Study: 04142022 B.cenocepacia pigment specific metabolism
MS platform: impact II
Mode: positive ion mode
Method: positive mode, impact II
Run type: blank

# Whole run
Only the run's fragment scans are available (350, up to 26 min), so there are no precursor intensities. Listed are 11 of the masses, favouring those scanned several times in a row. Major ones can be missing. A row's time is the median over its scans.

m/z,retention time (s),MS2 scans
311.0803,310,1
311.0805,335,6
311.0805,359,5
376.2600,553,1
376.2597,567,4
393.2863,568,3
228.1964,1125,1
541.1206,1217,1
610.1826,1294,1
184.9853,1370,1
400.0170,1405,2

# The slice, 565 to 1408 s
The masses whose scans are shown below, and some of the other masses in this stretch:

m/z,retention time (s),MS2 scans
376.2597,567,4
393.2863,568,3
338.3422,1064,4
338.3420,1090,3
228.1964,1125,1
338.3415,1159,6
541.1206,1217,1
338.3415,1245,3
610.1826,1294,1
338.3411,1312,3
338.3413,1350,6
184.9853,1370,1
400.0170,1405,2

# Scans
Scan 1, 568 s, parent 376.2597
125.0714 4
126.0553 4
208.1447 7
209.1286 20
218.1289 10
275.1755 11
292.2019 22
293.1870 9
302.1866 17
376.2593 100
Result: [M+H]+ of C21H33N3O3, probably CC(C)(C)C(=O)Nc1cc(NC(=O)C(C)(C)C)cc(NC(=O)C(C)(C)C)c1. Confidence 0.71. Likely class: Benzene and substituted derivatives.
Ranked candidates for C21H33N3O3 [M+H]+:
- CC(C)(C)C(=O)Nc1cc(NC(=O)C(C)(C)C)cc(NC(=O)C(C)(C)C)c1 (71%)
- none of these (29%)
Peaks:
- m/z 376.2593 C21H34N3O3+ (precursor)
- m/z 302.1866 C17H24N3O2+ (C4H10O lost)
- m/z 293.1870 C16H25N2O3+ (C5H9N lost)
- m/z 292.2019 C16H26N3O2+ from *Nc1cc(NC(=O)C(C)(C)C)cc(NC(=O)C(C)(C)C)c1
- m/z 275.1755 C16H23N2O2+ from *c1cc(NC(=O)C(C)(C)C)cc(NC(=O)C(C)(C)C)c1
- m/z 218.1289 C12H16N3O+ (C9H18O2 lost)
- m/z 209.1286 C11H17N2O2+ (C10H17NO lost)
- m/z 208.1447 C11H18N3O+ (C10H16O2 lost)
- m/z 126.0553 C6H8NO2+
- m/z 125.0714 C6H9N2O+

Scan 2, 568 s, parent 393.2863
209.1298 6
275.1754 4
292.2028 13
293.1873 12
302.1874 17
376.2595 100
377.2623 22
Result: Comes out with scan 1, and the two masses fit one molecule, C21H33N3O3, as [M+H]+ there and [M+NH4]+ here. Tentatively CC(C)(C)C(=O)Nc1cc(NC(=O)C(C)(C)C)cc(NC(=O)C(C)(C)C)c1 (C21H33N3O3, [M+NH4]+). Confidence 0.67. Likely class: Benzene and substituted derivatives.
Ranked candidates for C21H33N3O3 [M+NH4]+:
- CC(C)(C)C(=O)Nc1cc(NC(=O)C(C)(C)C)cc(NC(=O)C(C)(C)C)c1 (67%)
- N-[3,5-bis(2-methylbutanoylamino)phenyl]-2-methylbutanamide, CCC(C)C(=O)Nc1cc(NC(=O)C(C)CC)cc(NC(=O)C(C)CC)c1 (5%)
- none of these (28%)
Peaks:
- m/z 376.2595 C21H34N3O3+ (NH3 lost)
- m/z 293.1873 C16H25N2O3+ (C5H12N2 lost)
- m/z 292.2028 C16H26N3O2+ (C5H11NO lost)
- m/z 209.1298 C11H17N2O2+ (C10H20N2O lost)

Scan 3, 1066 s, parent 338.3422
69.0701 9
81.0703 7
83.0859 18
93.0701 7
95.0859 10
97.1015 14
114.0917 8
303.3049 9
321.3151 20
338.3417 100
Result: Likely formula C22H43NO ([M+H]+, ion C22H44NO+). Confidence 0.96. Likely class: Fatty Acyls.
Peaks:
- m/z 338.3417 C22H44NO+ (precursor)
- m/z 321.3151 C22H41O+ (NH3 lost)
- m/z 303.3049 C22H39+ (H2O + NH3 lost)
- m/z 114.0917 C6H12NO+
- m/z 97.1015 C7H13+
- m/z 95.0859 C7H11+
- m/z 93.0701 C7H9+
- m/z 83.0859 C6H11+
- m/z 81.0703 C6H9+
- m/z 69.0701 C5H9+

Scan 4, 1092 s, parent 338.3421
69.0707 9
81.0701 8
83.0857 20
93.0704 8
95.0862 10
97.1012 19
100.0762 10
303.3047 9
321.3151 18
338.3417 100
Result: Likely formula C22H43NO ([M+H]+, ion C22H44NO+). Confidence 0.96. Likely class: Fatty Acyls.
Peaks:
- m/z 338.3417 C22H44NO+ (precursor)
- m/z 321.3151 C22H41O+ (NH3 lost)
- m/z 303.3047 C22H39+ (H2O + NH3 lost)
- m/z 100.0762 C5H10NO+
- m/z 97.1012 C7H13+
- m/z 95.0862 C7H11+
- m/z 93.0704 C7H9+
- m/z 83.0857 C6H11+
- m/z 81.0701 C6H9+
- m/z 69.0707 C5H9+

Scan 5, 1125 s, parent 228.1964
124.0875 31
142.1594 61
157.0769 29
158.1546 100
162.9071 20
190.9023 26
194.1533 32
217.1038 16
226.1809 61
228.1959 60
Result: Candidate ion formulas, none certain: C13H26NO2+ 0.57. If right, neutral C13H25NO2, [M+H]+. Under C13H26NO2+: assigned product ions: 194.1533 C12H20NO+, 158.1546 C9H20NO+, 142.1594 C9H20N+.

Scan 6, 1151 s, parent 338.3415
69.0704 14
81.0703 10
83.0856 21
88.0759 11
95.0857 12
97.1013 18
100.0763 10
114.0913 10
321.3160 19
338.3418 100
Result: Likely formula C22H43NO ([M+H]+, ion C22H44NO+). Confidence 0.95. Likely class: Fatty Acyls.
Peaks:
- m/z 338.3418 C22H44NO+ (precursor)
- m/z 321.3160 C22H41O+ (NH3 lost)
- m/z 114.0913 C6H12NO+
- m/z 100.0763 C5H10NO+
- m/z 97.1013 C7H13+
- m/z 95.0857 C7H11+
- m/z 88.0759 C4H10NO+
- m/z 83.0856 C6H11+
- m/z 81.0703 C6H9+
- m/z 69.0704 C5H9+

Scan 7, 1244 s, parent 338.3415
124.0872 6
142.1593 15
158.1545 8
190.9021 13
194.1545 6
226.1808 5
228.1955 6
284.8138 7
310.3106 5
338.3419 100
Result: Best ion formula, uncertain: C22H44NO+.

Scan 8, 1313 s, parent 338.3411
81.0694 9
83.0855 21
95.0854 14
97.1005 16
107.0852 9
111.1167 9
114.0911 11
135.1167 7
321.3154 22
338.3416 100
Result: Likely formula C22H43NO ([M+H]+, ion C22H44NO+). Confidence 0.95. Likely class: Fatty Acyls.
Peaks:
- m/z 338.3416 C22H44NO+ (precursor)
- m/z 321.3154 C22H41O+ (NH3 lost)
- m/z 135.1167 C10H15+
- m/z 114.0911 C6H12NO+
- m/z 111.1167 C8H15+
- m/z 107.0852 C8H11+
- m/z 97.1005 C7H13+
- m/z 95.0854 C7H11+
- m/z 83.0855 C6H11+
- m/z 81.0694 C6H9+

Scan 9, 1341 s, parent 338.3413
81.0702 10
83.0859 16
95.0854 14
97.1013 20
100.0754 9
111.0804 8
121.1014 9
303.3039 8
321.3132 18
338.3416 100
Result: Likely formula C22H43NO ([M+H]+, ion C22H44NO+). Confidence 0.95. Likely class: Fatty Acyls.
Peaks:
- m/z 338.3416 C22H44NO+ (precursor)
- m/z 321.3132 C22H41O+ (NH3 lost)
- m/z 303.3039 C22H39+ (H2O + NH3 lost)
- m/z 121.1014 C9H13+
- m/z 111.0804 C7H11O+
- m/z 100.0754 C5H10NO+
- m/z 97.1013 C7H13+
- m/z 95.0854 C7H11+
- m/z 83.0859 C6H11+
- m/z 81.0702 C6H9+

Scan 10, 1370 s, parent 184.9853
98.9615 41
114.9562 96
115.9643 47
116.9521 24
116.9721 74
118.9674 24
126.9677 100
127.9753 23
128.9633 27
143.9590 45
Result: Reads as inorganic or metal-containing ion. Confidence 0.80.

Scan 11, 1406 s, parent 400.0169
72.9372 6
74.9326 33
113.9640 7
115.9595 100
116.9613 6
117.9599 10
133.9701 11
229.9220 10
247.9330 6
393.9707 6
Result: Reads as inorganic or metal-containing ion. Confidence 0.80.

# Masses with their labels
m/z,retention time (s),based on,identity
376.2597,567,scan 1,"likely CC(C)(C)C(=O)Nc1cc(NC(=O)C(C)(C)C)cc(NC(=O)C(C)(C)C)c1, C21H33N3O3 [M+H]+, usually a lab contaminant"
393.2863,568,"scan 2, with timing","probably [M+NH4]+ of the molecule that gives 376.2597 (C21H33N3O3), usually a lab contaminant"
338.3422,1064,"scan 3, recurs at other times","probably C22H43NO [M+H]+ (perhaps background, or a peak's tail)"
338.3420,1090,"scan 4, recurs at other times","probably C22H43NO [M+H]+ (perhaps background, or a peak's tail)"
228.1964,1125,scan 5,unassigned
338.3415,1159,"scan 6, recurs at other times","probably C22H43NO [M+H]+ (perhaps background, or a peak's tail)"
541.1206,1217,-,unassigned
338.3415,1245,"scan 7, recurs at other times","tentatively C22H44NO+ (perhaps background, or a peak's tail)"
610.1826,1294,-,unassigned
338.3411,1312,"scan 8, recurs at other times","probably C22H43NO [M+H]+ (perhaps background, or a peak's tail)"
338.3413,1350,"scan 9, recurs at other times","probably C22H43NO [M+H]+ (perhaps background, or a peak's tail)"
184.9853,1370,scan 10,probably an inorganic or metal-containing ion
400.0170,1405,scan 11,probably an inorganic or metal-containing ion

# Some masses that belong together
- At 567 s, 2 masses probably come from one molecule, likely CC(C)(C)C(=O)Nc1cc(NC(=O)C(C)(C)C)cc(NC(=O)C(C)(C)C)c1 (C21H33N3O3), usually a lab contaminant: 376.2597 [M+H]+ and 393.2863 [M+NH4]+.